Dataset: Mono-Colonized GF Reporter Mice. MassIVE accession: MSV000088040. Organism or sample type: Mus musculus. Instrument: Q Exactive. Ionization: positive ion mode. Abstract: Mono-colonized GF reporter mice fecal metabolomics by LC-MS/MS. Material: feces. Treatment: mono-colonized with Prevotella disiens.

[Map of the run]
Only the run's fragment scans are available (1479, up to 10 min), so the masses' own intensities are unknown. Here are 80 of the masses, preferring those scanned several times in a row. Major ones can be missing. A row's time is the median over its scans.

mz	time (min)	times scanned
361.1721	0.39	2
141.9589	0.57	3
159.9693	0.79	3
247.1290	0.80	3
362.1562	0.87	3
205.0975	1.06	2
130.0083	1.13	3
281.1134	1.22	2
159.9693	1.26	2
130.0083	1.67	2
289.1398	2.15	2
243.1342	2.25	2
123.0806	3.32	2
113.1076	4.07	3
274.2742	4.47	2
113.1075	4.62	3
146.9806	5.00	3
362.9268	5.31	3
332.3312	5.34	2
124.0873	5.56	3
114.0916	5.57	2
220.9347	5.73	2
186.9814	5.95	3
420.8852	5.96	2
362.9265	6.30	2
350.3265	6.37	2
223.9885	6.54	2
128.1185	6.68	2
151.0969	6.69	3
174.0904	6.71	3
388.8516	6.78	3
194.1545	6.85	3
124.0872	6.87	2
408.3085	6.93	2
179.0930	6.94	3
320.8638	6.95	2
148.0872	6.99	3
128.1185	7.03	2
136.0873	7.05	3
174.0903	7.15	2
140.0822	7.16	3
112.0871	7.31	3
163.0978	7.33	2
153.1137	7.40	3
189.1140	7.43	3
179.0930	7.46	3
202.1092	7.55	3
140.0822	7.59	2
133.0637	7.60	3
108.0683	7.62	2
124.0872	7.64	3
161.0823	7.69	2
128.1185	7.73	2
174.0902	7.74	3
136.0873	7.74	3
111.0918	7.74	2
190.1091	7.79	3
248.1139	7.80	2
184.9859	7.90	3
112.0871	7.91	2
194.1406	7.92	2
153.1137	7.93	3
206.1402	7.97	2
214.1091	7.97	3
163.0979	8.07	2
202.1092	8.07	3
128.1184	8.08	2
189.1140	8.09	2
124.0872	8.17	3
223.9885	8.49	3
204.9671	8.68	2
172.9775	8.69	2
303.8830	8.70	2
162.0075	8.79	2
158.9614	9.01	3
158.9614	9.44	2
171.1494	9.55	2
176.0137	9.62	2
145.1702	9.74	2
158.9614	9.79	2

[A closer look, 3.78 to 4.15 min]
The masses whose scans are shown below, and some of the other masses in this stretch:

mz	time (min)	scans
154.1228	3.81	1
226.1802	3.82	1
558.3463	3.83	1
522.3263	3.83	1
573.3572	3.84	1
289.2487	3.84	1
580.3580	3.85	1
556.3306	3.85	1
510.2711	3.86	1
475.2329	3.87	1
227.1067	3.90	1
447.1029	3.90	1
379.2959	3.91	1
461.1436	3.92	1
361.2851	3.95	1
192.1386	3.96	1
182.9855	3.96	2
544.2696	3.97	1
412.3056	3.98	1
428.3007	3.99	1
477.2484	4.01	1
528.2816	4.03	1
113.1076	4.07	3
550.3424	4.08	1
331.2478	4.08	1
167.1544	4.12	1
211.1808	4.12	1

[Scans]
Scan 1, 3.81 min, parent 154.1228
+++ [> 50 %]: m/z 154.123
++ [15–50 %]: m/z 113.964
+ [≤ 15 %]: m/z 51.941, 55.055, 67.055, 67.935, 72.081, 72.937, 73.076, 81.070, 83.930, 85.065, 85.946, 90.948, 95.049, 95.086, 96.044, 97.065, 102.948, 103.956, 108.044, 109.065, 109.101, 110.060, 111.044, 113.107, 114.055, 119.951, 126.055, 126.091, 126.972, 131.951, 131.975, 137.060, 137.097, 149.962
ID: Ion formula probably C9H16NO+. This scan alone may not settle the call.

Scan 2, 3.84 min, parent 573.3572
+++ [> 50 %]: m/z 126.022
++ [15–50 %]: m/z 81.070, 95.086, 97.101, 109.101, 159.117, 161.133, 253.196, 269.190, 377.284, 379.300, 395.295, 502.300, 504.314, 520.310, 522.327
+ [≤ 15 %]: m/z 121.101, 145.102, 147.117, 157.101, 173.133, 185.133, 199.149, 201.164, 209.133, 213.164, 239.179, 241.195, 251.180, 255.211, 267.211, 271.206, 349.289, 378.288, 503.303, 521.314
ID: Ion C29H53N2O7S+, likely [M+NH4]+ of C29H49NO7S; structure open. Class: Steroids and steroid derivatives.
Fragment ions: m/z 81.070 C6H9+; m/z 95.086 C7H11+; m/z 97.101 C7H13+; m/z 109.101 C8H13+; m/z 121.101 C9H13+; m/z 126.022 C2H8NO3S+; m/z 145.102 C11H13+; m/z 147.117 C11H15+; m/z 157.101 C12H13+; m/z 159.117 C12H15+; m/z 161.133 C12H17+; m/z 173.133 C13H17+; m/z 185.133 C14H17+; m/z 199.149 C15H19+; m/z 201.164 C15H21+; m/z 213.164 C16H21+; m/z 239.179 C18H23+; m/z 241.195 C18H25+; m/z 253.196 C19H25+; m/z 255.211 C19H27+; m/z 267.211 C20H27+; m/z 269.190 C19H25O+; m/z 271.206 C19H27O+; m/z 502.300 C29H44NO4S+; m/z 520.310 C29H46NO5S+

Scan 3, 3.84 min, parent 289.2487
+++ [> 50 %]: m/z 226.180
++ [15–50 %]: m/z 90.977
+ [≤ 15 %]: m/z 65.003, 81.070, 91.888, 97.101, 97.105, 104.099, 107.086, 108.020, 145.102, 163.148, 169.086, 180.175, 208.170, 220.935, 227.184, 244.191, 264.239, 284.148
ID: Ion formula probably C15H33N2O3+.
Fragment ions: m/z 163.148 C12H19+; m/z 180.175 C12H22N+; m/z 208.170 C13H22NO+; m/z 226.180 C13H24NO2+; m/z 244.191 C13H26NO3+

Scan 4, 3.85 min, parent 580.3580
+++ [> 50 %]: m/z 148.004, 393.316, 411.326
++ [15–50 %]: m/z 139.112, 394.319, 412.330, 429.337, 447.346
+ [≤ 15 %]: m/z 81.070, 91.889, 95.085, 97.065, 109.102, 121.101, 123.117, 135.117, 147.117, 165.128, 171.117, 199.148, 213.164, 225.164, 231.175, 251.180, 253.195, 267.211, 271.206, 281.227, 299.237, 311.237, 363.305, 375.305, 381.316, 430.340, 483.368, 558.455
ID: Low-mass fragments fit 171.117 C13H15+, 165.128 C11H17O+, 147.117 C11H15+, 139.112 C9H15O+, 135.117 C10H15+, 123.117 C9H15+, 121.101 C9H13+, 109.102 C8H13+, 97.065 C6H9O+, 95.085 C7H11+, 81.070 C6H9+.

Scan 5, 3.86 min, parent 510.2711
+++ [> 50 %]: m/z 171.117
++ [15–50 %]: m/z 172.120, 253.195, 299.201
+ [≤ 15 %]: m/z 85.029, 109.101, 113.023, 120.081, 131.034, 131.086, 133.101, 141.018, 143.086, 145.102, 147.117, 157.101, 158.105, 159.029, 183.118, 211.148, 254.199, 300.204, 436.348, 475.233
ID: Ion formula probably C26H40NO9+.
Fragment ions: m/z 145.102 C11H13+; m/z 157.101 C12H13+; m/z 171.117 C13H15+; m/z 183.118 C14H15+; m/z 253.195 C19H25+; m/z 299.201 C20H27O2+

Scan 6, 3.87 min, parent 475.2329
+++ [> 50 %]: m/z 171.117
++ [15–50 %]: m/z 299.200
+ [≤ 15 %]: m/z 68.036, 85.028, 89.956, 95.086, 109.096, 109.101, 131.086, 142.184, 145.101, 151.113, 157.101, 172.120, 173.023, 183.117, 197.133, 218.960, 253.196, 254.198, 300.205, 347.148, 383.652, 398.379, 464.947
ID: Ion C26H35O8+, likely [M+H]+ of C26H34O8; structure open.
Fragment ions: m/z 95.086 C7H11+; m/z 131.086 C10H11+; m/z 145.101 C11H13+; m/z 157.101 C12H13+; m/z 171.117 C13H15+; m/z 183.117 C14H15+; m/z 253.196 C19H25+; m/z 299.200 C20H27O2+

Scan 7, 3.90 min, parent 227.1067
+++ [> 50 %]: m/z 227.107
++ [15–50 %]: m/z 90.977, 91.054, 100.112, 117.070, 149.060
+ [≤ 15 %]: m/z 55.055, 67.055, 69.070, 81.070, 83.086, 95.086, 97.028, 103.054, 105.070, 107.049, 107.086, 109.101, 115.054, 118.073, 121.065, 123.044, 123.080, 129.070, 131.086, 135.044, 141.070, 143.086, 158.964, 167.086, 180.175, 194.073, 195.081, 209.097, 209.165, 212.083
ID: Ion C15H15O2+, likely [M+H]+ of C15H14O2; structure open.
Fragment ions: m/z 55.055 C4H7+; m/z 67.055 C5H7+; m/z 69.070 C5H9+; m/z 81.070 C6H9+; m/z 91.054 C7H7+; m/z 95.086 C7H11+; m/z 97.028 C5H5O2+; m/z 103.054 C8H7+; m/z 105.070 C8H9+; m/z 107.049 C7H7O+; m/z 107.086 C8H11+; m/z 115.054 C9H7+; m/z 117.070 C9H9+; m/z 121.065 C8H9O+; m/z 123.044 C7H7O2+; m/z 123.080 C8H11O+; m/z 129.070 C10H9+; m/z 131.086 C10H11+; m/z 135.044 C8H7O2+; m/z 141.070 C11H9+; m/z 143.086 C11H11+; m/z 149.060 C9H9O2+; m/z 167.086 C13H11+; m/z 194.073 C14H10O+•; m/z 195.081 C14H11O+; m/z 209.097 C15H13O+; m/z 212.083 C14H12O2+•; m/z 227.107 C15H15O2+ (precursor)
Structure candidates for C15H14O2 [M+H]+, most likely first: Pinosylvin methyl ether, COc1cc(O)cc(C=Cc2ccccc2)c1 47%; none of these 53%

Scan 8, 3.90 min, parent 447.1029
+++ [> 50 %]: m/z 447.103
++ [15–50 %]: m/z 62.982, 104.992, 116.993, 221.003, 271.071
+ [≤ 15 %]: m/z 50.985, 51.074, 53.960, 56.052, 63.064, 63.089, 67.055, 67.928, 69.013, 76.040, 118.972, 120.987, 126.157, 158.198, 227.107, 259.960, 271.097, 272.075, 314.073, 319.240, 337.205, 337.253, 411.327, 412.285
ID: Neutral losses: C6H8O6 to 271.071. Low-mass fragments fit 76.040 C2H6NO2+, 67.055 C5H7+.

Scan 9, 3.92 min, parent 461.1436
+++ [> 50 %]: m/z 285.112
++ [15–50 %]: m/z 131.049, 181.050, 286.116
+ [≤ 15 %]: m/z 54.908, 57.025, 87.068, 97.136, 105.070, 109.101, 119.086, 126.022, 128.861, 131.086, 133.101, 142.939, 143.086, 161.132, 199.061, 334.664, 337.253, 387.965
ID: Ion C23H25O10+, likely [M+H]+ of C23H24O10; structure open. Class: Flavonoids.
Fragment ions: m/z 131.049 C9H7O+; m/z 181.050 C9H9O4+; m/z 285.112 C17H17O4+

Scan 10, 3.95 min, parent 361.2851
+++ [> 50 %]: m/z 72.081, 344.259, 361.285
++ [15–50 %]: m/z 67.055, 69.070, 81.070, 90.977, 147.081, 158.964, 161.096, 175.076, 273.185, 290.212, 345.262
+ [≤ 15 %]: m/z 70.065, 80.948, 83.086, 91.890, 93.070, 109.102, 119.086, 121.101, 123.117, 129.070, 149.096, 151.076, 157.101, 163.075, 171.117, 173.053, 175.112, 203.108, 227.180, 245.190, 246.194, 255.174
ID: Ion C22H37N2O2+, likely [M+H]+ of C22H36N2O2; structure open.
Fragment ions: m/z 67.055 C5H7+; m/z 69.070 C5H9+; m/z 70.065 C4H8N+; m/z 72.081 C4H10N+; m/z 81.070 C6H9+; m/z 83.086 C6H11+; m/z 93.070 C7H9+; m/z 109.102 C8H13+; m/z 119.086 C9H11+; m/z 121.101 C9H13+; m/z 123.117 C9H15+; m/z 129.070 C10H9+; m/z 147.081 C10H11O+; m/z 149.096 C10H13O+; m/z 151.076 C9H11O2+; m/z 157.101 C12H13+; m/z 161.096 C11H13O+; m/z 163.075 C10H11O2+; m/z 171.117 C13H15+; m/z 175.076 C11H11O2+; m/z 175.112 C12H15O+; m/z 203.108 C13H15O2+; m/z 227.180 C17H23+; m/z 245.190 C17H25O+; m/z 273.185 C18H25O2+; m/z 290.212 C18H28NO2+; m/z 344.259 C22H34NO2+; m/z 361.285 C22H37N2O2+ (precursor)

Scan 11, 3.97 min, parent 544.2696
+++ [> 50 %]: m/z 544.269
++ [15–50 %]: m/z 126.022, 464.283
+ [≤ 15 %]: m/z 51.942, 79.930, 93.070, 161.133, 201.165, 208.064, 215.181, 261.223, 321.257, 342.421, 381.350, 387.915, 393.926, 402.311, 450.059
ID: Low-mass fragments fit 161.133 C12H17+, 93.070 C7H9+.

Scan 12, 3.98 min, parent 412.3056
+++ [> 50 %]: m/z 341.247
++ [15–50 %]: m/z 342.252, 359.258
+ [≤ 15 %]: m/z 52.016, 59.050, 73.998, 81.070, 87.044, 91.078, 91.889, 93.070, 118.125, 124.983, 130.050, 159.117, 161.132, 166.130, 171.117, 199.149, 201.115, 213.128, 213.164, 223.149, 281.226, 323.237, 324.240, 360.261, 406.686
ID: Tentatively Norcholic acid, CC(CC(=O)O)C1CCC2C3C(O)CC4CC(O)CCC4(C)C3CC(O)C12C (C23H38O5, [M+NH4]+). Class: Steroids and steroid derivatives.
Fragment ions: m/z 93.070 C7H9+; m/z 159.117 C12H15+; m/z 161.132 C12H17+; m/z 171.117 C13H15+; m/z 213.128 C15H17O+; m/z 213.164 C16H21+; m/z 281.226 C21H29+; m/z 323.237 C23H31O+; m/z 341.247 C23H33O2+; m/z 359.258 C23H35O3+
Structure candidates for C23H38O5 [M+NH4]+, most likely first: Norcholic acid, CC(CC(=O)O)C1CCC2C3C(O)CC4CC(O)CCC4(C)C3CC(O)C12C 60%; Noravicholic acid, CC(CC(=O)O)C1C(O)CC2C3C(O)CC4CC(O)CCC4(C)C3CCC21C 8%; CC(CCC(=O)O)C1CCC2C1C(O)CC1C2C(O)CC2CC(O)CCC21C 5%; CC12CCC(O)CC1CC(O)C1C2CC(O)C2(C)C(CCCC(=O)O)CCC12 3%; CC(CCC(=O)O)C1CCC2C3C(O)CC4CC(O)CCC4C3CC(O)C12C 3%; none of these 21%

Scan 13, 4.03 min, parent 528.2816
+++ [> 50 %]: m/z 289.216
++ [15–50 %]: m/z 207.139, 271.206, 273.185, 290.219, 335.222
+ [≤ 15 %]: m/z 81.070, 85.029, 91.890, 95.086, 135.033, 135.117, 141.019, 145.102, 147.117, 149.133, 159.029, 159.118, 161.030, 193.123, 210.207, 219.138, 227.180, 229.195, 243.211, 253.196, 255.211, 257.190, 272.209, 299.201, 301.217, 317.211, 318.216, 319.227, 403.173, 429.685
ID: Ion C26H42NO10+, likely [M+NH4]+ of C26H38O10; structure open.
Fragment ions: m/z 81.070 C6H9+; m/z 85.029 C4H5O2+; m/z 95.086 C7H11+; m/z 135.117 C10H15+; m/z 145.102 C11H13+; m/z 147.117 C11H15+; m/z 149.133 C11H17+; m/z 159.029 C6H7O5+; m/z 159.118 C12H15+; m/z 193.123 C12H17O2+; m/z 207.139 C13H19O2+; m/z 219.138 C14H19O2+; m/z 227.180 C17H23+; m/z 253.196 C19H25+; m/z 255.211 C19H27+; m/z 257.190 C18H25O+; m/z 271.206 C19H27O+; m/z 273.185 C18H25O2+; m/z 289.216 C19H29O2+; m/z 299.201 C20H27O2+; m/z 301.217 C20H29O2+; m/z 317.211 C20H29O3+; m/z 319.227 C20H31O3+; m/z 335.222 C20H31O4+

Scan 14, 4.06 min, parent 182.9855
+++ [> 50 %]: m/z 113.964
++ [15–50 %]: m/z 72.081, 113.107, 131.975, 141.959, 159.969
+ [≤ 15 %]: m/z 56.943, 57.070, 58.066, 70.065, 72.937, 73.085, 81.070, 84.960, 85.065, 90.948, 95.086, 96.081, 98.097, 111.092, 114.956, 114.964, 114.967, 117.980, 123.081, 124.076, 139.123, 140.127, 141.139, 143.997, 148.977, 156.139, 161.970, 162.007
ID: Reads as iron adduct ion (FeC5H7N2O2+).

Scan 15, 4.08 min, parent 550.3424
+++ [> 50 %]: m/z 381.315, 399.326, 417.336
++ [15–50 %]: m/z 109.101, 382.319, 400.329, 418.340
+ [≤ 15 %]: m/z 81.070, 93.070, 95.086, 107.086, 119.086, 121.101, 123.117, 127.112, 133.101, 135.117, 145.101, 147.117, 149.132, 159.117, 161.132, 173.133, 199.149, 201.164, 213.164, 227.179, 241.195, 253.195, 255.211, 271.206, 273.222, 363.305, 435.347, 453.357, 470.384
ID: Ion formula C27H52NO8S+; adduct and structure open.

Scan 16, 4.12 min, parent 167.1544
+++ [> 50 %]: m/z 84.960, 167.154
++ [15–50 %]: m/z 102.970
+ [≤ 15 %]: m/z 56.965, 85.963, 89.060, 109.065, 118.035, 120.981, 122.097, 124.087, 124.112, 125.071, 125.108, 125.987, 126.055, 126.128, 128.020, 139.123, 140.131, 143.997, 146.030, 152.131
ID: Ion formula probably C10H19N2+. May be an in-source fragment. Some main peaks are unassigned, so the spectrum may be mixed.

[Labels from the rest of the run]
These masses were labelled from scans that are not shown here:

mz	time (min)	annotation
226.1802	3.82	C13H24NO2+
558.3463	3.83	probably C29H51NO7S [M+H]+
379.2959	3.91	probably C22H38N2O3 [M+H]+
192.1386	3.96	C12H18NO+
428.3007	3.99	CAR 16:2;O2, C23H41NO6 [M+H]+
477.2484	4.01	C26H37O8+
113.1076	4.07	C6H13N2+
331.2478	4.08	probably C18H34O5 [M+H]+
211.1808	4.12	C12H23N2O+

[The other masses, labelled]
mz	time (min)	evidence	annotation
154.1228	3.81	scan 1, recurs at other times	tentatively C9H16NO+ (perhaps background, or a peak's tail)
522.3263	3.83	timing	probably [M+H-2H2O]+ of the molecule that gives 558.3463 (C29H51NO7S)
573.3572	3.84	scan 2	probably C29H49NO7S [M+NH4]+
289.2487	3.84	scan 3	tentatively C15H33N2O3+
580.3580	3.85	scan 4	unlabelled
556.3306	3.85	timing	probably [M+H]+ of the molecule that gives 573.3572 (C29H49NO7S)
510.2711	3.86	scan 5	tentatively C26H40NO9+
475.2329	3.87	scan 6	probably C26H34O8 [M+H]+
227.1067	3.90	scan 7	probably C15H14O2 [M+H]+
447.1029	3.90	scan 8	unlabelled
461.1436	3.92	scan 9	probably C23H24O10 [M+H]+
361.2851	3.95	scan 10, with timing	probably [M+H-H2O]+ of the molecule that gives 379.2959 (C22H38N2O3)
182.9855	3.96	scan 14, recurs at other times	probably an iron adduct ion (perhaps background, or a peak's tail)
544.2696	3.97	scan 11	unlabelled
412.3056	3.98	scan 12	tentatively Norcholic acid, C23H38O5 [M+NH4]+
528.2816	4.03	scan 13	probably C26H38O10 [M+NH4]+
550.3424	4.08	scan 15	probably C27H52NO8S+
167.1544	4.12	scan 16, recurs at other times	tentatively C10H19N2+ (the spectrum may be mixed) (perhaps background, or a peak's tail)

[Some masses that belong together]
- At 3.83 min, 2 masses probably come from one molecule, C29H51NO7S: 558.3463 [M+H]+ and 522.3263 [M+H-2H2O]+.
- At 3.84 min, 2 masses probably come from one molecule, C29H49NO7S: 573.3572 [M+NH4]+ and 556.3306 [M+H]+.
- At 3.91 min, 2 masses probably come from one molecule, C22H38N2O3: 379.2959 [M+H]+ and 361.2851 [M+H-H2O]+.